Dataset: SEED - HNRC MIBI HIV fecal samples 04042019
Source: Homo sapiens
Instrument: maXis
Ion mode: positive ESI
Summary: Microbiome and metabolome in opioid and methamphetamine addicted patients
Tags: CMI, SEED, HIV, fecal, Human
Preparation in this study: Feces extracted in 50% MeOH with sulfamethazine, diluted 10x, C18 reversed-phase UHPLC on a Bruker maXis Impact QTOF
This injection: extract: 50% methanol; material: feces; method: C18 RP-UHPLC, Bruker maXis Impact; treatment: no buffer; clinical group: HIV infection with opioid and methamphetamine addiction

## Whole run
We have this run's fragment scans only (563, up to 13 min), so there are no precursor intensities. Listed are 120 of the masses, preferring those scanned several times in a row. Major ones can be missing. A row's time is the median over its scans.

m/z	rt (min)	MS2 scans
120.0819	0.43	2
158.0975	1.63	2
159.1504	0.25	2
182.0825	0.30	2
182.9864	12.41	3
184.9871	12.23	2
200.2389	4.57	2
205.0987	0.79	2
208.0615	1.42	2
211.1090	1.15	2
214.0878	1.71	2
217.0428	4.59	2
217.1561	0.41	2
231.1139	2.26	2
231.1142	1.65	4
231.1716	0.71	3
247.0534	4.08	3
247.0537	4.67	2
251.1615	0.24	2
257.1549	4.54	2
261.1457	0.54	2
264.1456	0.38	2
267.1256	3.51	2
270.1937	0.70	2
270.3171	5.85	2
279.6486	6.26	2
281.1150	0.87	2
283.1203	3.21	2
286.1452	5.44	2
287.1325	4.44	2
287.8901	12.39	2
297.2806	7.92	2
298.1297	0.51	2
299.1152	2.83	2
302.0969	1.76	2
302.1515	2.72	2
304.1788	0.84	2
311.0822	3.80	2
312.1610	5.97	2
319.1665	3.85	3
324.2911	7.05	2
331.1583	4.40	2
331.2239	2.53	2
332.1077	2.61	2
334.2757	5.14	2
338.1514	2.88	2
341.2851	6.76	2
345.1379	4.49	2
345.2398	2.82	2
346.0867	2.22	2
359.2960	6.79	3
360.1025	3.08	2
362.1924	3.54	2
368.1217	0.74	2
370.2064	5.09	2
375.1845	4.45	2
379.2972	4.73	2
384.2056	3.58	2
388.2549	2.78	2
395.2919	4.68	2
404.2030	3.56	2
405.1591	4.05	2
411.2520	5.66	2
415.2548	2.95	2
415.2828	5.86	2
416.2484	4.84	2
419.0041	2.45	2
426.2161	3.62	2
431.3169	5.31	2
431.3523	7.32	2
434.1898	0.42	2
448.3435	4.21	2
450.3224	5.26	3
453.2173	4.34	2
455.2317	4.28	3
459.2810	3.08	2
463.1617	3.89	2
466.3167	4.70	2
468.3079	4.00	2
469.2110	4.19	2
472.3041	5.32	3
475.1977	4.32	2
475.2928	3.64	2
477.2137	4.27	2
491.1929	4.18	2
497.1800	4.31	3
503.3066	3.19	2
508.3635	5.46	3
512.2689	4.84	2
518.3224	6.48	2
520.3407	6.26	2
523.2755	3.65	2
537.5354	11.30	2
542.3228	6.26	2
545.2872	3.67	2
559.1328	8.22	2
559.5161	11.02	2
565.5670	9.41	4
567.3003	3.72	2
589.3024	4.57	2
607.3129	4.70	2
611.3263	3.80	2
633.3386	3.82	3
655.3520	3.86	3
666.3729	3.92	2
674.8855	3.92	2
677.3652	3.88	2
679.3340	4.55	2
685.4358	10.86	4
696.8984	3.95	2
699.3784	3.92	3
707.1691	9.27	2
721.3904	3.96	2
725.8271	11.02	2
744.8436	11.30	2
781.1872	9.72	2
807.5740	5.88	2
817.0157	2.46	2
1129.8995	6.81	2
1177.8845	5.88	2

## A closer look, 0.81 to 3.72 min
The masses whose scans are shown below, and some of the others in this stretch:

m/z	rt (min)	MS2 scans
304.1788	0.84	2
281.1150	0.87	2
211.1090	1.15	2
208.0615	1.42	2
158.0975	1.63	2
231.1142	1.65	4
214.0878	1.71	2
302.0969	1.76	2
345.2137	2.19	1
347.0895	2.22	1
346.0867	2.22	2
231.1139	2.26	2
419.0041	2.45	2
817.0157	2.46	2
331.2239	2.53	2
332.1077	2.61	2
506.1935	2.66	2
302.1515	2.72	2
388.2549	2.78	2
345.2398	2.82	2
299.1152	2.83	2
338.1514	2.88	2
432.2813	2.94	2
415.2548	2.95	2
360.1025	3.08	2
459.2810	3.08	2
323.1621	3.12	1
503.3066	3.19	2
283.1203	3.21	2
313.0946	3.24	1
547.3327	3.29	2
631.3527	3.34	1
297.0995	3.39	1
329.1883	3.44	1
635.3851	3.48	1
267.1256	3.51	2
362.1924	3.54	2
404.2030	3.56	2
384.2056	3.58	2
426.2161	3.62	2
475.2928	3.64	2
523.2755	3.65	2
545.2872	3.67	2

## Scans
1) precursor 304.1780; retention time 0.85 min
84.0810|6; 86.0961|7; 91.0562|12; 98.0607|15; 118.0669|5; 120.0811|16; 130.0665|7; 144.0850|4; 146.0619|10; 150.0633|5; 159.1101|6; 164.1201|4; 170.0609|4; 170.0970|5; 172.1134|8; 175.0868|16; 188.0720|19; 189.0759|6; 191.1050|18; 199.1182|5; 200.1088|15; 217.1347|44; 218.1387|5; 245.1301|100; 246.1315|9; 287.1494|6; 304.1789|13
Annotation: [M+H]+ of C15H21N5O2; probably N=C(N)NCCCC1NC(=O)C(Cc2ccccc2)NC1=O or a near isomer. (p = 0.71). Likely class: Carboxylic acids and derivatives.
Peaks:
- m/z 84.0810 C5H10N+
- m/z 86.0961 C5H12N+
- m/z 91.0562 C7H7+
- m/z 98.0607 C5H8NO+
- m/z 118.0669 C8H8N+ (C7H14N4O2 lost)
- m/z 120.0811 C8H10N+ (C7H12N4O2 lost)
- m/z 130.0665 C9H8N+ (C6H14N4O2 lost)
- m/z 146.0619 C9H8NO+ (C6H14N4O lost)
- m/z 164.1201 C9H14N3+ (C6H8N2O2 lost)
- m/z 170.0609 C11H8NO+ (C4H14N4O lost)
- m/z 170.0970 C12H12N+ (C3H10N4O2 lost)
- m/z 172.1134 C12H14N+ (C3H8N4O2 lost)
- m/z 188.0720 C11H10NO2+ (C4H12N4 lost)
- m/z 200.1088 C13H14NO+ (C2H8N4O lost)
- m/z 217.1347 C13H17N2O+ (C2H5N3O lost)
- m/z 245.1301 C14H17N2O2+ (CH5N3 lost)
- m/z 304.1789 precursor

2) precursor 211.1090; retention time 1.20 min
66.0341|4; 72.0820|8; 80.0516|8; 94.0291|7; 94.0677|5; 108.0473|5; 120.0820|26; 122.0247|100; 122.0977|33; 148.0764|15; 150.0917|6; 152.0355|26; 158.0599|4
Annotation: Ion C10H15N2O3+, likely [M+H]+ of C10H14N2O3; structure open. (p = 0.77).
Peaks:
- m/z 66.0341 C4H4N+ (C6H11NO3 lost)
- m/z 72.0820 C4H10N+ (C6H5NO3 lost)
- m/z 80.0516 C5H6N+ (C5H9NO3 lost)
- m/z 94.0291 C5H4NO+ (C5H11NO2 lost)
- m/z 120.0820 C8H10N+ (C2H5NO3 lost)
- m/z 122.0247 C6H4NO2+ (C4H11NO lost)
- m/z 122.0977 C8H12N+ (C2H3NO3 lost)
- m/z 148.0764 C9H10NO+ (CH5NO2 lost)
- m/z 150.0917 C9H12NO+ (CH3NO2 lost)
- m/z 152.0355 C7H6NO3+ (C3H9N lost)
- m/z 158.0599 C10H8NO+ (2 H2O + NH3 lost)

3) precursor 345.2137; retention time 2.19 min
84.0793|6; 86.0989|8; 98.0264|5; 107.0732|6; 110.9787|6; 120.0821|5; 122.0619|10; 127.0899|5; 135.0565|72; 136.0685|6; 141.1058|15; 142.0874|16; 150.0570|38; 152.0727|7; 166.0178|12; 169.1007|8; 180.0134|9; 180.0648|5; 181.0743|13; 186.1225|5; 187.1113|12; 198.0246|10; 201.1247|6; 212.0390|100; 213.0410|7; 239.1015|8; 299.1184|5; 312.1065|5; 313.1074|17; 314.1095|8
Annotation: Ion C15H29N4O5+, likely [M+H]+ of C15H28N4O5; structure open. This scan alone may not settle the call. (p = 0.93).
Possible structures for C15H28N4O5 [M+H]+ (probability):
- Asn-Val-Leu, CC(C)CC(NC(=O)C(NC(=O)C(N)CC(N)=O)C(C)C)C(=O)O, p=0.17
- Asn-Val-Ile, CCC(C)C(NC(=O)C(NC(=O)C(N)CC(N)=O)C(C)C)C(=O)O, p=0.05
- not listed, p=0.78
Peaks:
- m/z 120.0821 C8H10N+
- m/z 122.0619 C7H8NO+
- m/z 135.0565 C7H7N2O+
- m/z 142.0874 C7H12NO2+
- m/z 150.0570 C8H8NO2+
- m/z 152.0727 C8H10NO2+ (C7H19N3O3 lost)
- m/z 181.0743 C7H9N4O2+
- m/z 201.1247 C9H17N2O3+ (C6H12N2O2 lost)

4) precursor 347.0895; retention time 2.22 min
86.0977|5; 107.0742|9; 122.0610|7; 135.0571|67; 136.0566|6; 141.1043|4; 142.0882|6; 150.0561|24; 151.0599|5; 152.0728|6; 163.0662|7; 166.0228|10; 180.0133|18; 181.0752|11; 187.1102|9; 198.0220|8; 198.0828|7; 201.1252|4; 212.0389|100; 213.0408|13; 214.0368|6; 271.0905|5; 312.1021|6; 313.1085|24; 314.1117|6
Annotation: Ion C16H16N3O4S+, likely [M+H]+ of C16H15N3O4S; structure open. What was isolated is the M+1 isotope of that ion. (p = 0.89)

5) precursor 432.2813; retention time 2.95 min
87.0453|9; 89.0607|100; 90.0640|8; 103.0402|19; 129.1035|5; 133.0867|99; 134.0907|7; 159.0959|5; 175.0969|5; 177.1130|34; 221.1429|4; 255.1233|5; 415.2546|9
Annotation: [M+NH4]+ of C18H38O10, probably Nonaethylene glycol, OCCOCCOCCOCCOCCOCCOCCOCCOCCO. (p = 0.84). Likely class: Organooxygen compounds.
Possible structures for C18H38O10 [M+NH4]+ (probability):
- Nonaethylene glycol, OCCOCCOCCOCCOCCOCCOCCOCCOCCO, p=0.84
- not listed, p=0.16
Peaks:
- m/z 87.0453 C4H7O2+
- m/z 89.0607 C4H9O2+ (piece *CCOCCO)
- m/z 103.0402 C4H7O3+
- m/z 133.0867 C6H13O3+ (piece *CCOCCOCCO)
- m/z 175.0969 C8H15O4+
- m/z 177.1130 C8H17O4+ (piece *CCOCCOCCOCCO)
- m/z 415.2546 C18H39O10+ (NH3 lost)

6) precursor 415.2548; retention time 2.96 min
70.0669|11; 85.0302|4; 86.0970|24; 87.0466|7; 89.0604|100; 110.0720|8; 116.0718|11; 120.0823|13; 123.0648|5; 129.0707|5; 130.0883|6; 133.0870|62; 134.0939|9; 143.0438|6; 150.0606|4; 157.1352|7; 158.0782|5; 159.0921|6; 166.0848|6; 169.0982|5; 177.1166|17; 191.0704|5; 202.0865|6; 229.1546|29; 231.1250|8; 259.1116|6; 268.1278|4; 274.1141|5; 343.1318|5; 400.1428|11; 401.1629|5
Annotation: Comes out with scan 5, and together they fit one molecule, C18H38O10, as [M+NH4]+ there and [M+H]+ here. Without that clue: Small ions: 130.0883 C6H12NO2+, 129.0707 C10H9+, 120.0823 C8H10N+, 116.0718 C5H10NO2+, 89.0604 C4H9O2+, 86.0970 C5H12N+, 70.0669 C4H8N+. Often a marker: 89.0604 (polyethylene glycol unit), 86.0970 (leucine or isoleucine immonium); isomers are possible.

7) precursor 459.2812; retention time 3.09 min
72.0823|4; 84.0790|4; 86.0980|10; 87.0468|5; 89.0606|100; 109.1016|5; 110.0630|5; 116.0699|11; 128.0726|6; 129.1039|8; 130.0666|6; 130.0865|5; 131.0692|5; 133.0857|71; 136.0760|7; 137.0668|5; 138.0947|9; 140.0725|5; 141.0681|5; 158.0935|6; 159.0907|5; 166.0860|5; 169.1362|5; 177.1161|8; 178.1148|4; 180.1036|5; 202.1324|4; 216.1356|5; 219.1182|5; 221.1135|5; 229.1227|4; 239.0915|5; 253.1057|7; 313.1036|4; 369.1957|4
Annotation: [M+H]+ of C20H42O11, probably decaethylene glycol, OCCOCCOCCOCCOCCOCCOCCOCCOCCOCCO. (p = 0.81).
Possible structures for C20H42O11 [M+H]+ (probability):
- decaethylene glycol, OCCOCCOCCOCCOCCOCCOCCOCCOCCOCCO, p=0.81
- not listed, p=0.19
Peaks:
- m/z 89.0606 C4H9O2+ (piece *CCOCCO)
- m/z 109.1016 C8H13+
- m/z 133.0857 C6H13O3+ (piece *CCOCCOCCO)
- m/z 219.1182 C17H15+
- m/z 229.1227 C15H17O2+
- m/z 239.0915 C12H15O5+

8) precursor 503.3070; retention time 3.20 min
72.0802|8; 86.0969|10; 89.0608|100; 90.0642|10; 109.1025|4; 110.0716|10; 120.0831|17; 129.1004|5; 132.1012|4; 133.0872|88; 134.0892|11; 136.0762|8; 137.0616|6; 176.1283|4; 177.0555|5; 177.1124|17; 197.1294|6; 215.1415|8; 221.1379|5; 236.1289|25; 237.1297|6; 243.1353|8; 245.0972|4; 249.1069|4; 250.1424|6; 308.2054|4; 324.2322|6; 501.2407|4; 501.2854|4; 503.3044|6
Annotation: Small ions: 89.0608 C4H9O2+, 86.0969 C5H12N+, 72.0802 C4H10N+. Often a marker: 89.0608 (polyethylene glycol unit); isomers are possible.

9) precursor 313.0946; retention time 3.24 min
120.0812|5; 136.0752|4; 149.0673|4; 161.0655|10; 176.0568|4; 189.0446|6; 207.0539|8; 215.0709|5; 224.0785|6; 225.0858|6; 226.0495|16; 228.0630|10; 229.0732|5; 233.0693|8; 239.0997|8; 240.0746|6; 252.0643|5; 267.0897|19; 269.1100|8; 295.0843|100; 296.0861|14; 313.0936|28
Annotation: Precursor loses H2O to 295.0843, CH2O2 to 267.0897.

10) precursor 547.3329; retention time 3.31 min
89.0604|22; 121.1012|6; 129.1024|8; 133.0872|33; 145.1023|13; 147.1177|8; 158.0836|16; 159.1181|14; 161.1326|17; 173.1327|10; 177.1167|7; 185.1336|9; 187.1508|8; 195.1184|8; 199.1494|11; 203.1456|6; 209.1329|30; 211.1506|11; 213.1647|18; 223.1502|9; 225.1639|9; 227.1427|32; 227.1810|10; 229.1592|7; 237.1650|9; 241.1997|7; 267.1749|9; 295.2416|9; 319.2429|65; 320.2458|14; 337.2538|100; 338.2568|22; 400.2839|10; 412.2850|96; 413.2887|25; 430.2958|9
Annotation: The ion is C24H51O13+. This scan alone may not settle the call. (p = 0.92).
Peaks:
- m/z 89.0604 C4H9O2+
- m/z 121.1012 C9H13+
- m/z 133.0872 C6H13O3+
- m/z 145.1023 C11H13+
- m/z 147.1177 C11H15+
- m/z 159.1181 C12H15+
- m/z 161.1326 C12H17+
- m/z 173.1327 C13H17+
- m/z 185.1336 C14H17+
- m/z 187.1508 C14H19+
- m/z 195.1184 C15H15+
- m/z 199.1494 C15H19+
- m/z 203.1456 C14H19O+
- m/z 209.1329 C16H17+
- m/z 211.1506 C16H19+
- m/z 213.1647 C16H21+
- m/z 223.1502 C17H19+
- m/z 225.1639 C17H21+
- m/z 227.1810 C17H23+
- m/z 229.1592 C16H21O+
- m/z 237.1650 C18H21+
- m/z 267.1749 C19H23O+

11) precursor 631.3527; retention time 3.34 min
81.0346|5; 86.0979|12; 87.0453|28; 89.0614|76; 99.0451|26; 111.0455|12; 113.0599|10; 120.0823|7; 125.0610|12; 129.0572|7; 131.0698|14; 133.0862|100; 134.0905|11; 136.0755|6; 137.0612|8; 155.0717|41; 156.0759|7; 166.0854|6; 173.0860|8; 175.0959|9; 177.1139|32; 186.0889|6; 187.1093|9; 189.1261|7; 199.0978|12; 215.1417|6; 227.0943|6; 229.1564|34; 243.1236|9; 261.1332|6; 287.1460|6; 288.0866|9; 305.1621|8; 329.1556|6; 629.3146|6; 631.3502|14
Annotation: Small ions: 120.0823 C8H10N+, 89.0614 C4H9O2+, 87.0453 C4H7O2+, 86.0979 C5H12N+. Often a marker: 89.0614 (polyethylene glycol unit); isomers are possible.

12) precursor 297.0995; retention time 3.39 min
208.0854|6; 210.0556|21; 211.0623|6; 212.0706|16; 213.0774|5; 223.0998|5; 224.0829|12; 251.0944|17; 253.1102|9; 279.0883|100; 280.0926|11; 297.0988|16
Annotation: [M+H]+ of C15H12N4O3; best candidate, uncertain: 4-Carboxynevirapine, O=C1Nc2c(C(=O)O)ccnc2N(C2CC2)c2ncccc21. (p = 0.56).
Possible structures for C15H12N4O3 [M+H]+ (probability):
- 4-Carboxynevirapine, O=C1Nc2c(C(=O)O)ccnc2N(C2CC2)c2ncccc21, p=0.56
- not listed, p=0.44
Peaks:
- m/z 210.0556 C13H8NO2+ (C2H5N3O lost)
- m/z 211.0623 C11H7N4O+ (C4H6O2 lost)
- m/z 213.0774 C11H9N4O+ (C4H4O2 lost)
- m/z 223.0998 C13H11N4+ (C2H2O3 lost)
- m/z 224.0829 C13H10N3O+ (C2H3NO2 lost)
- m/z 251.0944 C14H11N4O+ (CH2O2 lost)
- m/z 253.1102 C14H13N4O+ (CO2 lost)
- m/z 279.0883 C15H11N4O2+ (H2O lost)
- m/z 297.0988 precursor

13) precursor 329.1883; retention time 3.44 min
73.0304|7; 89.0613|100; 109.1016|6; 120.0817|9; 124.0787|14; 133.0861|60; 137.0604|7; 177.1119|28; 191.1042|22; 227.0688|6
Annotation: Tentative composition C19H25N2O3+. This scan alone may not settle the call. (p = 0.50).
Possible structures for C19H24N2O3 [M+H]+ (probability):
- labetalol, CC(CCc1ccccc1)NCC(O)c1ccc(O)c(C(N)=O)c1, p=0.45
- not listed, p=0.55
Peaks:
- m/z 73.0304 C3H5O2+
- m/z 109.1016 C8H13+
- m/z 120.0817 C8H10N+
- m/z 137.0604 C8H9O2+ (C11H16N2O lost)

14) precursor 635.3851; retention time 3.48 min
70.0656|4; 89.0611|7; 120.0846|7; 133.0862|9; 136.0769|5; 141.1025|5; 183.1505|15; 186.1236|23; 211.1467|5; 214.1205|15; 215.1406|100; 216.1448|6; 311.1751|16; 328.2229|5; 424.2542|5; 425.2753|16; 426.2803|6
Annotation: Tentative composition C28H59O15+. This scan alone may not settle the call. Some main peaks are unassigned, so the spectrum may be mixed.

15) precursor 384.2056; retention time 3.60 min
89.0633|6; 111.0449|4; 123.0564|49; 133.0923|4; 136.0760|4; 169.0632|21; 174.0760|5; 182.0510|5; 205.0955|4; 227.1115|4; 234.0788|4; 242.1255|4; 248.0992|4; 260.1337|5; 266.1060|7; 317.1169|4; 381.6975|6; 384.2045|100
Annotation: [M+Na]+ of C23H27N3O; best candidate, uncertain: Prenoxdiazine, c1ccc(C(Cc2noc(CCN3CCCCC3)n2)c2ccccc2)cc1. This scan alone may not settle the call. (p = 0.58).
Possible structures for C23H27N3O [M+Na]+ (probability):
- Prenoxdiazine, c1ccc(C(Cc2noc(CCN3CCCCC3)n2)c2ccccc2)cc1, p=0.58
- not listed, p=0.42
Peaks:
- m/z 123.0564 C6H7N2O+
- m/z 136.0760 C8H10NO+
- m/z 169.0632 C10H10NaO+
- m/z 384.2045 precursor

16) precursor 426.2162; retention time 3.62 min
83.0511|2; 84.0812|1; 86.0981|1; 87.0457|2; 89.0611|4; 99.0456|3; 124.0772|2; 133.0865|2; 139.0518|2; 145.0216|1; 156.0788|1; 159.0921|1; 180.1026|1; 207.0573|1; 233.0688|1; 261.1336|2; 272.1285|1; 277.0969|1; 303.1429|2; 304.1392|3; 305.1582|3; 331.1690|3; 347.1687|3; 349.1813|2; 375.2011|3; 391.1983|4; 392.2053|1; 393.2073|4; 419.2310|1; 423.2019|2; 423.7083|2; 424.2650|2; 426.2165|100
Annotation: Ion C22H28N5O4+, likely [M+H]+ of C22H27N5O4; structure open. This scan alone may not settle the call. (p = 0.72).
Peaks:
- m/z 83.0511 C5H7O+
- m/z 84.0812 C5H10N+
- m/z 86.0981 C5H12N+
- m/z 87.0457 C4H7O2+
- m/z 99.0456 C5H7O2+
- m/z 124.0772 C7H10NO+
- m/z 139.0518 C6H7N2O2+
- m/z 156.0788 C6H10N3O2+
- m/z 159.0921 C10H11N2+
- m/z 180.1026 C10H14NO2+
- m/z 207.0573 C13H7N2O+
- m/z 233.0688 C10H9N4O3+ (C12H19NO lost)
- m/z 331.1690 C18H23N2O4+ (C4H5N3 lost)
- m/z 426.2165 precursor

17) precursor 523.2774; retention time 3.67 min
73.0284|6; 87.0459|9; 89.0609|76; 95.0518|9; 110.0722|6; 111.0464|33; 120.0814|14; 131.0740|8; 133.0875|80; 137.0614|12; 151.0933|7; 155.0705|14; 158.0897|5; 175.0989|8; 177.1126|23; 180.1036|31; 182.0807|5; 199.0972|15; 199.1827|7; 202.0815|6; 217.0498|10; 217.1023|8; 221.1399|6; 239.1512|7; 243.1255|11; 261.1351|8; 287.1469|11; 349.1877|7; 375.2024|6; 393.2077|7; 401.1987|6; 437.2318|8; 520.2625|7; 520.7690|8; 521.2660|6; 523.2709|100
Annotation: Small ions: 111.0464 C6H7O2+, 89.0609 C4H9O2+, 87.0459 C4H7O2+, 73.0284 C3H5O2+. Often a marker: 89.0609 (polyethylene glycol unit); isomers are possible.

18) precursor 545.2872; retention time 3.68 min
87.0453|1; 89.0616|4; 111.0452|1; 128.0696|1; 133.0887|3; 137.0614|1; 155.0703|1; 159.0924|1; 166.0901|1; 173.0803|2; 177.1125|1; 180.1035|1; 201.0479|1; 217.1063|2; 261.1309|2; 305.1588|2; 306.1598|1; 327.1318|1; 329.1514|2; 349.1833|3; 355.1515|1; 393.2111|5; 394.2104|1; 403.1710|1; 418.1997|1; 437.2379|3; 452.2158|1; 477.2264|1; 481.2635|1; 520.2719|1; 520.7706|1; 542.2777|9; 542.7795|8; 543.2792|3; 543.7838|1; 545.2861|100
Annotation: Small ions: 89.0616 C4H9O2+, 87.0453 C4H7O2+. Often a marker: 89.0616 (polyethylene glycol unit); isomers are possible.

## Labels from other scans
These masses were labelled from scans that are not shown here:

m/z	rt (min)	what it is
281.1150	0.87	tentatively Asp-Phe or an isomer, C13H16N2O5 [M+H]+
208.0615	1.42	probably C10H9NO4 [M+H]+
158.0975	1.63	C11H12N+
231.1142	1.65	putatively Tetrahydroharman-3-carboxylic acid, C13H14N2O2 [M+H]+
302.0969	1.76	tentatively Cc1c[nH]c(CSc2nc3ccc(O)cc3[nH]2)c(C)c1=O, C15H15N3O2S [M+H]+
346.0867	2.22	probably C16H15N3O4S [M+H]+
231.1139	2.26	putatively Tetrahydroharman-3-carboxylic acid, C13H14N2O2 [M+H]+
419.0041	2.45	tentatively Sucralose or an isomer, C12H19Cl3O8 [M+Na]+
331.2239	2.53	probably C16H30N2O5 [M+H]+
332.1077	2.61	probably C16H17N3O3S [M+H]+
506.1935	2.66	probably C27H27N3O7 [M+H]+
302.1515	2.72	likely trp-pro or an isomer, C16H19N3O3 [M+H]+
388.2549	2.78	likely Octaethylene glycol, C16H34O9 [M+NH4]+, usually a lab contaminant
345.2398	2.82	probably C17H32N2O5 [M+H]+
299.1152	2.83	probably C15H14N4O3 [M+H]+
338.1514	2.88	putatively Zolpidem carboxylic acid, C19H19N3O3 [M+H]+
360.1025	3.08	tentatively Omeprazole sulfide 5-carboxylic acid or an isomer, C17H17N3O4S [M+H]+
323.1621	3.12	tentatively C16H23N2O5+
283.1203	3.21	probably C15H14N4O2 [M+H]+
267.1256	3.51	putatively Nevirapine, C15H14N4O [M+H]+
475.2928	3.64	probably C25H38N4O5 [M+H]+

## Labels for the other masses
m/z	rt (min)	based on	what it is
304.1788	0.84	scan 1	likely N=C(N)NCCCC1NC(=O)C(Cc2ccccc2)NC1=O or an isomer, C15H21N5O2 [M+H]+
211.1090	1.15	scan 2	probably C10H14N2O3 [M+H]+
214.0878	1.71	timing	probably [M+H-NH3]+ of the molecule that gives 231.1142 (putatively Tetrahydroharman-3-carboxylic acid)
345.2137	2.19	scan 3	probably C15H28N4O5 [M+H]+
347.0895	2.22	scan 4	perhaps an isotope peak of C16H16N3O4S+
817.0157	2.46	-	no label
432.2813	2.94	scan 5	likely Nonaethylene glycol, C18H38O10 [M+NH4]+, usually a lab contaminant
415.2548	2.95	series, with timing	probably [M+H]+ of the molecule that gives 432.2813 (likely Nonaethylene glycol), usually a lab contaminant
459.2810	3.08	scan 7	likely decaethylene glycol, C20H42O11 [M+H]+, usually a lab contaminant
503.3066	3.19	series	probably an ethoxylated polymer, one of a series 44.026 Da apart in neutral mass
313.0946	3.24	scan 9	no label
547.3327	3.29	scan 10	probably C24H51O13+, in a PEG-type series, so probably a contaminant
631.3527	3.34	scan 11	no label
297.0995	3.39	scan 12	tentatively 4-Carboxynevirapine, C15H12N4O3 [M+H]+
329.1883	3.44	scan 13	tentatively C19H25N2O3+
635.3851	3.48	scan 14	tentatively C28H59O15+ (the spectrum may be mixed), in a PEG-type series, so probably a contaminant
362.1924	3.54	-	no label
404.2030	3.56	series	probably an ethoxylated polymer, one of a series 44.026 Da apart in neutral mass
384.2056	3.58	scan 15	tentatively Prenoxdiazine, C23H27N3O [M+Na]+
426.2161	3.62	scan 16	probably C22H27N5O4 [M+H]+
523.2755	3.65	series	probably an ethoxylated polymer, one of a series 44.026 Da apart in neutral mass
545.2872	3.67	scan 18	no label

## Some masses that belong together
- At 1.65 min, 2 masses probably come from one molecule, putatively Tetrahydroharman-3-carboxylic acid (C13H14N2O2): 231.1142 [M+H]+ and 214.0878 [M+H-NH3]+.
- At 2.94 min, 2 masses probably come from one molecule, likely Nonaethylene glycol (C18H38O10), usually a lab contaminant: 432.2813 [M+NH4]+ and 415.2548 [M+H]+.